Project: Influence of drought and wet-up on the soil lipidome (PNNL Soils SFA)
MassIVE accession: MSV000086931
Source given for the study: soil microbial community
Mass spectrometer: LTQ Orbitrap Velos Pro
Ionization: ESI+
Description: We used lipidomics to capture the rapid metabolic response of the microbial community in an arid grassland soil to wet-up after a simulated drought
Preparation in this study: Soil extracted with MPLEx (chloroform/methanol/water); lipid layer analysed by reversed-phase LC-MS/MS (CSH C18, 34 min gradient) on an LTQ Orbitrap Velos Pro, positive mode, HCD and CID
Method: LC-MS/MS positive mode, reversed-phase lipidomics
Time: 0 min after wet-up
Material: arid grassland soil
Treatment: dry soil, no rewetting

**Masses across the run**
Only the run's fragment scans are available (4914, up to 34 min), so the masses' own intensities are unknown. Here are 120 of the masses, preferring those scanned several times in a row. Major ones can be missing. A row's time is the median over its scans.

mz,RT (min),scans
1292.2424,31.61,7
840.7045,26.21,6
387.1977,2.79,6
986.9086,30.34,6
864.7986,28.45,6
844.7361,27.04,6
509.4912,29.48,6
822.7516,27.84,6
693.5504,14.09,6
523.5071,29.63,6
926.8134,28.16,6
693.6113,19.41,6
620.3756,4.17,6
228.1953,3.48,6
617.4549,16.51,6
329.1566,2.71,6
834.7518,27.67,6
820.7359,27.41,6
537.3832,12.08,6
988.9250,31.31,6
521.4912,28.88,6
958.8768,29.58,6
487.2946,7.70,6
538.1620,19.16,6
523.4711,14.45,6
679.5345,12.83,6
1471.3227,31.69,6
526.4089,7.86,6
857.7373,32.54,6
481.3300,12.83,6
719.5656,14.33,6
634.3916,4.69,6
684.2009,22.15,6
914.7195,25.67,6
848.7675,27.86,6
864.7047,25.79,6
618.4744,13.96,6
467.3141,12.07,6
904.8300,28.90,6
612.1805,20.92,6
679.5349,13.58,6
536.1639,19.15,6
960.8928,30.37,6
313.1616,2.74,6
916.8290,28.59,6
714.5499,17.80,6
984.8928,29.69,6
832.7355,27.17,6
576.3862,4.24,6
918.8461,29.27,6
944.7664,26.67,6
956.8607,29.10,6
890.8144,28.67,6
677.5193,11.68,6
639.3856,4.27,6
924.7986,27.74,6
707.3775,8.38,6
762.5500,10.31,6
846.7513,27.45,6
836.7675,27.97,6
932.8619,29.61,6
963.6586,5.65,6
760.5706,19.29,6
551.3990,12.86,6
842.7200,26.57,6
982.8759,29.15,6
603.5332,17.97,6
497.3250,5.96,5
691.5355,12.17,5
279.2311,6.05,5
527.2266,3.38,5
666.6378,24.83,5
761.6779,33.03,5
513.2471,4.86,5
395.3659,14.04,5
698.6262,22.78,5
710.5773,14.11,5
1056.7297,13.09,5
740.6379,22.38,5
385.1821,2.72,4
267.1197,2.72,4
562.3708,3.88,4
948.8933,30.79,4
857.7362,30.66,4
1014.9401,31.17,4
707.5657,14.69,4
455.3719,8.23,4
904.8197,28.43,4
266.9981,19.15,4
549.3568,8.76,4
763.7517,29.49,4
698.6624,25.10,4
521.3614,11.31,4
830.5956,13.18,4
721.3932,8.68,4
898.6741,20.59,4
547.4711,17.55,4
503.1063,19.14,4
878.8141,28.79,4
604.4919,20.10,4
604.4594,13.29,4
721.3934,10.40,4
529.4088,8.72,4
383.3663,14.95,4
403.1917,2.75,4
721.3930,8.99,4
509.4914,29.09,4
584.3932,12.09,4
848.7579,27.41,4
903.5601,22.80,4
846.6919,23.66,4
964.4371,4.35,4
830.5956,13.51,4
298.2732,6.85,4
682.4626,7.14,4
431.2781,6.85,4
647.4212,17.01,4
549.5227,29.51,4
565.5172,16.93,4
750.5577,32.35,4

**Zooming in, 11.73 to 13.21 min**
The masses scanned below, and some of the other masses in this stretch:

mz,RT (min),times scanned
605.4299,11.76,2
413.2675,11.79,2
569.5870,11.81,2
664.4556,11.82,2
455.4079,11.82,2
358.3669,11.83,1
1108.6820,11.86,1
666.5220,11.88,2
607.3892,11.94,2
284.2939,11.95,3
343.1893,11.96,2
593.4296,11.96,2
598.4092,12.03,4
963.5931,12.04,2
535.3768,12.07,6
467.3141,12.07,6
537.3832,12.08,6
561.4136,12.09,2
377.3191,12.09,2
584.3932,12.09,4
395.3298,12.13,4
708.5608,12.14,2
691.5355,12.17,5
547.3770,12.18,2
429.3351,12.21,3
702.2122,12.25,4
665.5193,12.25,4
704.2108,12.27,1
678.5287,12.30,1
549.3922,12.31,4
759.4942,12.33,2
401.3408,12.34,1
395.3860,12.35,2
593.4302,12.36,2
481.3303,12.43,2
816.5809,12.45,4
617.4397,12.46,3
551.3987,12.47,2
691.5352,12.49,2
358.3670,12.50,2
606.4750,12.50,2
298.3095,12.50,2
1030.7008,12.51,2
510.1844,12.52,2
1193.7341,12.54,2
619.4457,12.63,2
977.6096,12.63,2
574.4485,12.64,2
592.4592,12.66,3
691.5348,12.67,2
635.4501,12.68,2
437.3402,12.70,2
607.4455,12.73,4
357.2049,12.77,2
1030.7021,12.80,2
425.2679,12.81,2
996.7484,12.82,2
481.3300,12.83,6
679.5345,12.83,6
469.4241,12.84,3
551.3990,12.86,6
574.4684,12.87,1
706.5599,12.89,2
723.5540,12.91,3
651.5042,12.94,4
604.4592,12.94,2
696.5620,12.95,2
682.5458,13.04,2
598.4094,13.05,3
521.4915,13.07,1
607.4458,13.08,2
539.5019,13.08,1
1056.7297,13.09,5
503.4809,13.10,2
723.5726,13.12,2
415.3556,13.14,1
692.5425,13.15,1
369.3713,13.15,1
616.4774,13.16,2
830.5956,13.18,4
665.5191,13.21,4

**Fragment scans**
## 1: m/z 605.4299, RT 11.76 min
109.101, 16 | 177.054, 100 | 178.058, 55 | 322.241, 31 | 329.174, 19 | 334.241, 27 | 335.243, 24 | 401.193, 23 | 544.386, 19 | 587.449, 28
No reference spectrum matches. No formula scored well. By mass alone: 109.101 C8H13+.

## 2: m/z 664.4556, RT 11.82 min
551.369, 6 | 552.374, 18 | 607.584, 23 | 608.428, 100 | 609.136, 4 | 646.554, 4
Ion formula probably C42H64O4P+. The selected precursor is its M+1 isotope peak.

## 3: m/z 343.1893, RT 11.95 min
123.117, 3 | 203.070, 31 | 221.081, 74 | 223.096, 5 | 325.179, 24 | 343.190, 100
Ion formula C21H27O4+; adduct and structure open. Possibly formed in the source.
Fragment ions: 343.190 = C21H27O4+ (precursor); 325.179 = C21H25O3+ loss of H2O; 223.096 = C12H15O4+; 221.081 = C12H13O4+; 203.070 = C12H11O3+; 123.117 = C9H15+

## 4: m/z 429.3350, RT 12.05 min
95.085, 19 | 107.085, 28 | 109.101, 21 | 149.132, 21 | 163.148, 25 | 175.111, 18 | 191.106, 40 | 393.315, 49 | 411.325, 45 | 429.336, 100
Likely formula C28H44O3 ([M+H]+, ion C28H45O3+).
Fragment ions: 429.336 = C28H45O3+ (precursor); 411.325 = C28H43O2+ loss of H2O; 393.315 = C28H41O+ loss of 2 H2O; 191.106 = C12H15O2+; 175.111 = C12H15O+; 163.148 = C12H19+; 149.132 = C11H17+; 109.101 = C8H13+; 107.085 = C8H11+; 95.085 = C7H11+
Chance of each structure for C28H44O3 [M+H]+: Ergosterol peroxide, CC(C)C(C)C=CC(C)C1CCC2C1(C)CCC1C23C=CC2(CC(O)CCC12C)OO3, p=18%; CC1=CCCC2(C)C(CCC2C(C)C=CC(C)C(C)C)C(=O)CC2OC(CC1)CC2=O, p=7%; CC(C)C(C)C=CC(C)C1CCC2C(=CC3OOCC4=C3CC(O)CC4)CCCC21C, p=3%; none of these, p=72%

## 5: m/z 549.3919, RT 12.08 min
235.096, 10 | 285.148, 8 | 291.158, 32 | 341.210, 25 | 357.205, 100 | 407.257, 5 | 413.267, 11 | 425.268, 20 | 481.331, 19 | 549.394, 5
Ion formula probably C36H53O4+.
Fragment ions: 549.394 = C36H53O4+ (precursor); 481.331 = C31H45O4+ loss of C5H8; 425.268 = C27H37O4+; 413.267 = C26H37O4+; 407.257 = C27H35O3+; 357.205 = C22H29O4+; 341.210 = C22H29O3+; 291.158 = C17H23O4+; 285.148 = C18H21O3+; 235.096 = C13H15O4+

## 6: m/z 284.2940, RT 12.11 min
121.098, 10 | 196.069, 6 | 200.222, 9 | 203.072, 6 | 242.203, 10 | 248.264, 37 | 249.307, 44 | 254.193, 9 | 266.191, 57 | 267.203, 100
Ion formula probably C18H38NO+. Much of the strong signal is not assigned to this ion.

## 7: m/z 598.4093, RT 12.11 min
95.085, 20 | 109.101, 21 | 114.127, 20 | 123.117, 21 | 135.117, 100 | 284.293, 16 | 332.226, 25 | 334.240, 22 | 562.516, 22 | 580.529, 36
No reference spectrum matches. No formula scored well. By mass alone: 135.117 C10H15+, 123.117 C9H15+, 114.127 C7H16N+, 109.101 C8H13+, 95.085 C7H11+.

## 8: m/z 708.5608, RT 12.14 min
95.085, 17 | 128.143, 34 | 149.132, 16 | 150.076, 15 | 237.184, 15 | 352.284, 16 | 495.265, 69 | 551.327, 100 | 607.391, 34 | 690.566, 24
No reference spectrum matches. No formula scored well. By mass alone: 149.132 C11H17+, 128.143 C8H18N+, 95.085 C7H11+.

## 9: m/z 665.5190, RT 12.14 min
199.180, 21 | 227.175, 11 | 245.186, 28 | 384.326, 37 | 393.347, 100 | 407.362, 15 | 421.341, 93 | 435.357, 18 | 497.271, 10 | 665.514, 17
Likely formula C37H68N4O6 ([M+H]+, ion C37H69N4O6+).
Fragment ions: 665.514 = C37H69N4O6+ (precursor); 435.357 = C26H47N2O3+; 421.341 = C25H45N2O3+; 407.362 = C25H47N2O2+; 393.347 = C24H45N2O2+; 384.326 = C26H42NO+; 245.186 = C12H25N2O3+; 227.175 = C12H23N2O2+; 199.180 = C11H23N2O+

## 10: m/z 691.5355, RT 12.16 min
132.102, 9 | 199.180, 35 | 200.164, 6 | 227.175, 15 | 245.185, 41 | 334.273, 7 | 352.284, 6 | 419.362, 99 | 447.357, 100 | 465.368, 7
Ion formula probably C39H71N4O6+.
Fragment ions: 465.368 = C27H49N2O4+; 447.357 = C27H47N2O3+; 419.362 = C26H47N2O2+; 352.284 = C21H38NO3+; 334.273 = C21H36NO2+; 245.185 = C12H25N2O3+; 227.175 = C12H23N2O2+; 200.164 = C11H22NO2+; 199.180 = C11H23N2O+; 132.102 = C6H14NO2+

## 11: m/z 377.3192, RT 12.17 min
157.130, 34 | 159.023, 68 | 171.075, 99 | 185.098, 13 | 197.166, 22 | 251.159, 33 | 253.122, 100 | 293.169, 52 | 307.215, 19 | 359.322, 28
Ion formula probably C28H41+. A better scan would help confirm this. Much of the strong signal is not assigned to this ion.

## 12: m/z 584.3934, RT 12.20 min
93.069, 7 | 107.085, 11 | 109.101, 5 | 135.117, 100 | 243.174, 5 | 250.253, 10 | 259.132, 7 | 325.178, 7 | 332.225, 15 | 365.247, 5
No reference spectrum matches. Tentative formulas, best first: C35H54NO6+, score 0.86. If C35H54NO6+: assigned ions: 365.247 C25H33O2+, 325.178 C21H25O3+, 259.132 C16H19O3+, 250.253 C17H32N+, 243.174 C17H23O+, 135.117 C10H15+, 109.101 C8H13+, 107.085 C8H11+, 93.069 C7H9+.

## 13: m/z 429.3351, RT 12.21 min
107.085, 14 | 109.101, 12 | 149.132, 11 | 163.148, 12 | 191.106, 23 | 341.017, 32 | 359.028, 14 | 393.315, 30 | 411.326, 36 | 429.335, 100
Likely formula C28H44O3 ([M+H]+, ion C28H45O3+).
Fragment ions: 429.335 = C28H45O3+ (precursor); 411.326 = C28H43O2+ loss of H2O; 393.315 = C28H41O+ loss of 2 H2O; 191.106 = C12H15O2+; 163.148 = C12H19+; 149.132 = C11H17+; 109.101 = C8H13+; 107.085 = C8H11+
Chance of each structure for C28H44O3 [M+H]+: Ergosterol peroxide, CC(C)C(C)C=CC(C)C1CCC2C1(C)CCC1C23C=CC2(CC(O)CCC12C)OO3, p=18%; CC1=CCCC2(C)C(CCC2C(C)C=CC(C)C(C)C)C(=O)CC2OC(CC1)CC2=O, p=7%; CC(C)C(C)C=CC(C)C1CCC2C(=CC3OOCC4=C3CC(O)CC4)CCCC21C, p=3%; none of these, p=72%

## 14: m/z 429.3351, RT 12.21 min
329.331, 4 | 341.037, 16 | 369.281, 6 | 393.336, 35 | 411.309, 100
Ion formula C28H45O3+; adduct and structure open. A better scan would help confirm this. Much of the strong signal is not assigned to this ion.

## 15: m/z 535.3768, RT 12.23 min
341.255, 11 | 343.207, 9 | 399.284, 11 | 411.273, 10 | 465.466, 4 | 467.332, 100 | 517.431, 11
Ion formula probably C35H51O4+. A better scan would help confirm this.

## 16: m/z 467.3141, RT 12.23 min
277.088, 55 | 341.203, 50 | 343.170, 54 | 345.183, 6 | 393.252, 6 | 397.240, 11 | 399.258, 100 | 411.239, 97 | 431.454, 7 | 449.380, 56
Ion formula probably C30H43O4+. A better scan would help confirm this. Much of the strong signal is not assigned to this ion.

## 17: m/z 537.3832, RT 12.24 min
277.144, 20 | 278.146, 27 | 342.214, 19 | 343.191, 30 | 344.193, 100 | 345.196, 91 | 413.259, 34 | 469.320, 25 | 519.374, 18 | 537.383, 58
Ion formula probably C35H51O4+. The selected precursor is its M+2 isotope peak.

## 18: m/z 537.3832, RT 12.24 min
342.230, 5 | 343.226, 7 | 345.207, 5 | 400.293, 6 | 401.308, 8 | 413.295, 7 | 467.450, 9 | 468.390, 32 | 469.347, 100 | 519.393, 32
Ion formula probably C35H51O4+. The selected precursor is its M+2 isotope peak.

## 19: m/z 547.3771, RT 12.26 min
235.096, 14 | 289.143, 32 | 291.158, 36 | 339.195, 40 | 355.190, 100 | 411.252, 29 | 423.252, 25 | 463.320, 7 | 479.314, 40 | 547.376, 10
Ion formula probably C36H51O4+. This ion alone may not settle the call.
Fragment ions: 547.376 = C36H51O4+ (precursor); 479.314 = C31H43O4+ loss of C5H8; 463.320 = C31H43O3+ loss of C5H8O; 423.252 = C27H35O4+; 411.252 = C26H35O4+; 355.190 = C22H27O4+; 339.195 = C22H27O3+; 291.158 = C17H23O4+; 289.143 = C17H21O4+; 235.096 = C13H15O4+

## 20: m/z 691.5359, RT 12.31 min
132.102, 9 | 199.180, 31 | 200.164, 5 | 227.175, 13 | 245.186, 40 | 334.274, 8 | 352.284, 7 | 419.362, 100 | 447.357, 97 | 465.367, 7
Ion formula probably C39H71N4O6+.
Fragment ions: 465.367 = C27H49N2O4+; 447.357 = C27H47N2O3+; 419.362 = C26H47N2O2+; 352.284 = C21H38NO3+; 334.274 = C21H36NO2+; 245.186 = C12H25N2O3+; 227.175 = C12H23N2O2+; 200.164 = C11H22NO2+; 199.180 = C11H23N2O+; 132.102 = C6H14NO2+

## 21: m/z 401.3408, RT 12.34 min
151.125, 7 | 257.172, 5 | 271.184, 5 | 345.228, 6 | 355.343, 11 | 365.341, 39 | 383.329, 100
Likely formula C27H44O2 ([M+H]+, ion C27H45O2+). Likely class: Steroids and steroid derivatives.
Fragment ions: 383.329 = C27H43O+ loss of H2O
Chance of each structure for C27H44O2 [M+H]+: CC(C)CCCC(C)C1CCC2C3=C(CCC21C)C1(C)CCC(O)CC1CC3=O, p=15%; CC(C)CCCC(C)C1CCC2=C3C(=O)CC4CC(O)CCC4(C)C3CCC21C, p=13%; CC(C)CCCC(C)C1CCC2C3=C(C(=O)CC21C)C1(C)CCC(O)CC1CC3, p=11%; Colestolone, CC(C)CCCC(C)C1CC(=O)C2=C3CCC4CC(O)CCC4(C)C3CCC21C, p=7%; none of these, p=54%

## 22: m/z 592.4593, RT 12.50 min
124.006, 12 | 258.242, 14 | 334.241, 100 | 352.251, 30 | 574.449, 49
Tentatively CC(C)CCCCCCCCCCCC(O)C(CS(=O)(=O)O)NC(=O)C(O)CCCCCCCCCCC(C)C or a related isomer (C32H65NO6S, [M+H]+). Likely class: Fatty Acyls.
Fragment ions: 574.449 = C32H64NO5S+ loss of H2O; 352.251 = C17H38NO4S+; 334.241 = C17H36NO3S+; 258.242 = C15H32NO2+; 124.006 = C2H6NO3S+
Chance of each structure for C32H65NO6S [M+H]+: CC(C)CCCCCCCCCCCC(O)C(CS(=O)(=O)O)NC(=O)C(O)CCCCCCCCCCC(C)C, p=40%; CCCCCCCCCCCCCCC(O)C(CS(=O)(=O)O)NC(=O)C(O)CCCCCCCCCCCCC, p=10%; none of these, p=50%

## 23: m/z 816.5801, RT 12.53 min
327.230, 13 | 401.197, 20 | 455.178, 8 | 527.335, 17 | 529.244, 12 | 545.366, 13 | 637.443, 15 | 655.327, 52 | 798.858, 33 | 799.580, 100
Ion formula probably C44H82NO12+. A better scan would help confirm this.
Fragment ions: 799.580 = C44H81NO11+•; 545.366 = C29H53O9+; 401.197 = C23H29O6+; 327.230 = C22H31O2+

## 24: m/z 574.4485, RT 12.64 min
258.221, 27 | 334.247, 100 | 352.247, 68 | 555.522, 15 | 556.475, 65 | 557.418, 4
Appears at about the same time as scan 22, and together they fit one molecule, C32H65NO6S, as [M+H]+ there and [M+H-H2O]+ here. The ion is then C32H64NO5S+.

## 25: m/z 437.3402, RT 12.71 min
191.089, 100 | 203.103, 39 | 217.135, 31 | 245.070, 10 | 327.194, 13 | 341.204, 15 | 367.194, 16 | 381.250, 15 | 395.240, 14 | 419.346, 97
Ion formula C30H45O2+; adduct and structure open. A better scan would help confirm this. Much of the strong signal is not assigned to this ion.

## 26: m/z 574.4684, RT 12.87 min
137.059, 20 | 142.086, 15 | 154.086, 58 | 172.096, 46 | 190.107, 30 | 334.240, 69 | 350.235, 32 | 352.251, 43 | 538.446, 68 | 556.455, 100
Ion formula probably C32H64NO7+.
Fragment ions: 556.455 = C32H62NO6+ loss of H2O; 538.446 = C32H60NO5+ loss of 2 H2O; 190.107 = C8H16NO4+; 172.096 = C8H14NO3+; 154.086 = C8H12NO2+; 142.086 = C7H12NO2+; 137.059 = C8H9O2+

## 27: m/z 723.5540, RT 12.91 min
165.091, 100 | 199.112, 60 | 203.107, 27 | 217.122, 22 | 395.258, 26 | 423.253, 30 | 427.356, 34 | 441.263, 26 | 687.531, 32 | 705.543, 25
Likely formula C46H74O6 ([M+H]+, ion C46H75O6+).
Fragment ions: 705.543 = C46H73O5+ loss of H2O; 687.531 = C46H71O4+ loss of 2 H2O; 441.263 = C27H37O5+; 427.356 = C29H47O2+; 423.253 = C27H35O4+; 395.258 = C26H35O3+; 217.122 = C14H17O2+; 203.107 = C13H15O2+; 199.112 = C14H15O+; 165.091 = C10H13O2+

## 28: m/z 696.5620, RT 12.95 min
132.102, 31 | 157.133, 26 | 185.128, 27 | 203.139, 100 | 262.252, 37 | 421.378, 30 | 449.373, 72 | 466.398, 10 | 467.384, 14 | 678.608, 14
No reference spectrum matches. No formula scored well. By mass alone: 157.133 C8H17N2O+, 132.102 C6H14NO2+.

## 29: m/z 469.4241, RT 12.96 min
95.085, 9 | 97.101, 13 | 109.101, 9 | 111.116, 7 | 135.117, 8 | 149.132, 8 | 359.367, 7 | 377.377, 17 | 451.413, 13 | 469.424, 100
Tentatively the lipid MG 26:1 (C29H56O4, [M+H]+).
Fragment ions: 469.424 = C29H57O4+ (precursor); 451.413 = C29H55O3+ loss of H2O; 377.377 = C26H49O+ loss of C3H8O3; 359.367 = C26H47+; 149.132 = C11H17+; 135.117 = C10H15+; 111.116 = C8H15+; 109.101 = C8H13+; 97.101 = C7H13+; 95.085 = C7H11+

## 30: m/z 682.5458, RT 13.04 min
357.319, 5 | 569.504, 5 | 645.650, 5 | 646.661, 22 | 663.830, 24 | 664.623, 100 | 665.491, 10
Likely inorganic or metal-containing ion.

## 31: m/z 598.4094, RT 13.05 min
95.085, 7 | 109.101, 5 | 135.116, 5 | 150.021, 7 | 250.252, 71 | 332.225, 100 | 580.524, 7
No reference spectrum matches. No formula scored well. By mass alone: 135.116 C10H15+, 109.101 C8H13+, 95.085 C7H11+.

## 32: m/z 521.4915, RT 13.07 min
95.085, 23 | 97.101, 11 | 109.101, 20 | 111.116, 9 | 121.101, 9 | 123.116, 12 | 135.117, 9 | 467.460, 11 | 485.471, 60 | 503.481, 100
Tentatively the lipid FA 34:2;O (C34H64O3, [M+H]+).
Fragment ions: 503.481 = C34H63O2+ loss of H2O; 485.471 = C34H61O+ loss of 2 H2O; 467.460 = C34H59+ loss of 3 H2O; 135.117 = C10H15+; 123.116 = C9H15+; 121.101 = C9H13+; 111.116 = C8H15+; 109.101 = C8H13+; 97.101 = C7H13+; 95.085 = C7H11+

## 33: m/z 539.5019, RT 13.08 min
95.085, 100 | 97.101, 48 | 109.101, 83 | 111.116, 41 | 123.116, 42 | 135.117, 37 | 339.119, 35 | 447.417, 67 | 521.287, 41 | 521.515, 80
Ion formula probably C34H67O4+.
Fragment ions: 135.117 = C10H15+; 123.116 = C9H15+; 111.116 = C8H15+; 109.101 = C8H13+; 97.101 = C7H13+; 95.085 = C7H11+

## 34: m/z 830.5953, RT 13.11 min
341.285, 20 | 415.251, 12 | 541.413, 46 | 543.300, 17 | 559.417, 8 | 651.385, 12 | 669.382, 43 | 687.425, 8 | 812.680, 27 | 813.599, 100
Ion formula probably C45H84NO12+. A better scan would help confirm this.

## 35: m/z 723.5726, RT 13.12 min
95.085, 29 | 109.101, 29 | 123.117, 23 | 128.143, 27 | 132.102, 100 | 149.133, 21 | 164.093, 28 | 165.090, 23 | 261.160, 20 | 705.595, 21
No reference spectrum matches. No formula scored well. By mass alone: 149.133 C11H17+, 132.102 C6H14NO2+, 128.143 C8H18N+, 123.117 C9H15+, 109.101 C8H13+, 95.085 C7H11+.

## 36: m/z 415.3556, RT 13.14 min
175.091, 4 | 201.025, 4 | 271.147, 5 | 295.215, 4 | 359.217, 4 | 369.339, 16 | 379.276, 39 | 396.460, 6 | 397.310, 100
Ion formula probably C28H47O2+. A better scan would help confirm this. Much of the strong signal is not assigned to this ion.

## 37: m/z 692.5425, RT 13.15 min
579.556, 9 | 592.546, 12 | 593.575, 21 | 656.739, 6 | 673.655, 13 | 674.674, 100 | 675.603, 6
Likely inorganic or metal-containing ion.

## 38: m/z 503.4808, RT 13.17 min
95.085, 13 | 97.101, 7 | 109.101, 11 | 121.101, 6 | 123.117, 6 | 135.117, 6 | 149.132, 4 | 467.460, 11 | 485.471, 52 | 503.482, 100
Appears at about the same time as scan 32, and together they fit one molecule, C34H64O3, as [M+H]+ there and [M+H-H2O]+ here. That would make the ion C34H63O2+.
Fragment ions: 503.482 = C34H63O2+ (precursor); 485.471 = C34H61O+ loss of H2O; 467.460 = C34H59+ loss of 2 H2O; 149.132 = C11H17+; 135.117 = C10H15+; 123.117 = C9H15+; 121.101 = C9H13+; 109.101 = C8H13+; 97.101 = C7H13+; 95.085 = C7H11+

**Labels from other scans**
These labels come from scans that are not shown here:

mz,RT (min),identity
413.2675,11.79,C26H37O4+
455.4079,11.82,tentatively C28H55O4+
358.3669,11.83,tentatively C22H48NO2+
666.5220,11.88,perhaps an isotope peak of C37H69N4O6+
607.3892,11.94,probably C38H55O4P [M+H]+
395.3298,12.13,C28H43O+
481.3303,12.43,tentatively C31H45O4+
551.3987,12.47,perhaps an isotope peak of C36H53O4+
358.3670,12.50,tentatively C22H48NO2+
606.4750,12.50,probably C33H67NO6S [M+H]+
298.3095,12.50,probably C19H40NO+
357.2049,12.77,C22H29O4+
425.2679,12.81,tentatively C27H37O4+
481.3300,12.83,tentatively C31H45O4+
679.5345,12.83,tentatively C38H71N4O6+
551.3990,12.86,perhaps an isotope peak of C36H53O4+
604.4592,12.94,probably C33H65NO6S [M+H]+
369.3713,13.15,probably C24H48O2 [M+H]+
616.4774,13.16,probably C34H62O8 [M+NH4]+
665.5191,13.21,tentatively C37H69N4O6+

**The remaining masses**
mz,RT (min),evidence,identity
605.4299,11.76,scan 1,unassigned
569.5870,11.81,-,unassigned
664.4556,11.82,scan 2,perhaps an isotope peak of C42H64O4P+
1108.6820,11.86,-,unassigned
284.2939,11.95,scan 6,tentatively C18H38NO+ (the spectrum may be mixed)
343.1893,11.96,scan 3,C21H27O4+
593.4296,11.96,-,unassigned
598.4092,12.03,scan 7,unassigned
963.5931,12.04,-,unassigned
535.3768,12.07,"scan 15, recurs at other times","tentatively C35H51O4+ (perhaps background, or a peak's tail)"
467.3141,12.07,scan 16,tentatively C30H43O4+ (the spectrum may be mixed)
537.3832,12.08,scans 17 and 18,perhaps an isotope peak of C35H51O4+
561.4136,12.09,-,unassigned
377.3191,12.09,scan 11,tentatively C28H41+ (the spectrum may be mixed)
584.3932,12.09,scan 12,unassigned
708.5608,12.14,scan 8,unassigned
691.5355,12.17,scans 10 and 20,tentatively C39H71N4O6+
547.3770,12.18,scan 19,tentatively C36H51O4+
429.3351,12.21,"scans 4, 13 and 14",probably C28H44O3 [M+H]+
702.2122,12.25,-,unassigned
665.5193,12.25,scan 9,probably C37H68N4O6 [M+H]+
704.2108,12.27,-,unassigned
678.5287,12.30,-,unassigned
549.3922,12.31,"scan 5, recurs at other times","tentatively C36H53O4+ (perhaps background, or a peak's tail)"
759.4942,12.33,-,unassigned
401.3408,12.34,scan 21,probably C27H44O2 [M+H]+
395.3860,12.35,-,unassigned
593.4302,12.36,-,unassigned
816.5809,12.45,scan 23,tentatively C44H82NO12+
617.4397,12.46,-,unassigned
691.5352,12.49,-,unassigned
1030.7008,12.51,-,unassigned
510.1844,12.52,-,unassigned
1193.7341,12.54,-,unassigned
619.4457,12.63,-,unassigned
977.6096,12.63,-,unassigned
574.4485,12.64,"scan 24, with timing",probably [M+H-H2O]+ of the molecule that gives 592.4592 (C32H65NO6S)
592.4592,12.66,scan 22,"tentatively CC(C)CCCCCCCCCCCC(O)C(CS(=O)(=O)O)NC(=O)C(O)CCCCCCCCCCC(C)C or an isomer, C32H65NO6S [M+H]+"
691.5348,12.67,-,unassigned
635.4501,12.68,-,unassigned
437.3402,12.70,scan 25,probably C30H45O2+ (the spectrum may be mixed)
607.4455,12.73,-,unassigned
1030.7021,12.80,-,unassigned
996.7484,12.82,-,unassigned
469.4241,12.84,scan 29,"tentatively MG 26:1, C29H56O4 [M+H]+"
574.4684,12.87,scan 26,tentatively C32H64NO7+
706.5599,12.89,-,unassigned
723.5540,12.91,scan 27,probably C46H74O6 [M+H]+
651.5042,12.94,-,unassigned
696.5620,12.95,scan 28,unassigned
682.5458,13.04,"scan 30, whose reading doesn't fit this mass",unassigned
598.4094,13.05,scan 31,unassigned
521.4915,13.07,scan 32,"tentatively FA 34:2;O, C34H64O3 [M+H]+"
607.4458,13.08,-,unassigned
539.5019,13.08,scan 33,tentatively C34H67O4+
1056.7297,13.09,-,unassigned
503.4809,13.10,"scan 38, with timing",probably [M+H-H2O]+ of the molecule that gives 521.4915 (tentatively FA 34:2;O)
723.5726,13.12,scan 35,unassigned
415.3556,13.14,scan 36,tentatively C28H47O2+ (the spectrum may be mixed)
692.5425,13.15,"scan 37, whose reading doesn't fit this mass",unassigned
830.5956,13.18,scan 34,tentatively C45H84NO12+

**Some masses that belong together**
- At 12.66 min, 2 masses probably come from one molecule, tentatively CC(C)CCCCCCCCCCCC(O)C(CS(=O)(=O)O)NC(=O)C(O)CCCCCCCCCCC(C)C or an isomer (C32H65NO6S): 592.4592 [M+H]+ and 574.4485 [M+H-H2O]+.
- At 13.07 min, 2 masses probably come from one molecule, tentatively FA 34:2;O (C34H64O3): 521.4915 [M+H]+ and 503.4809 [M+H-H2O]+.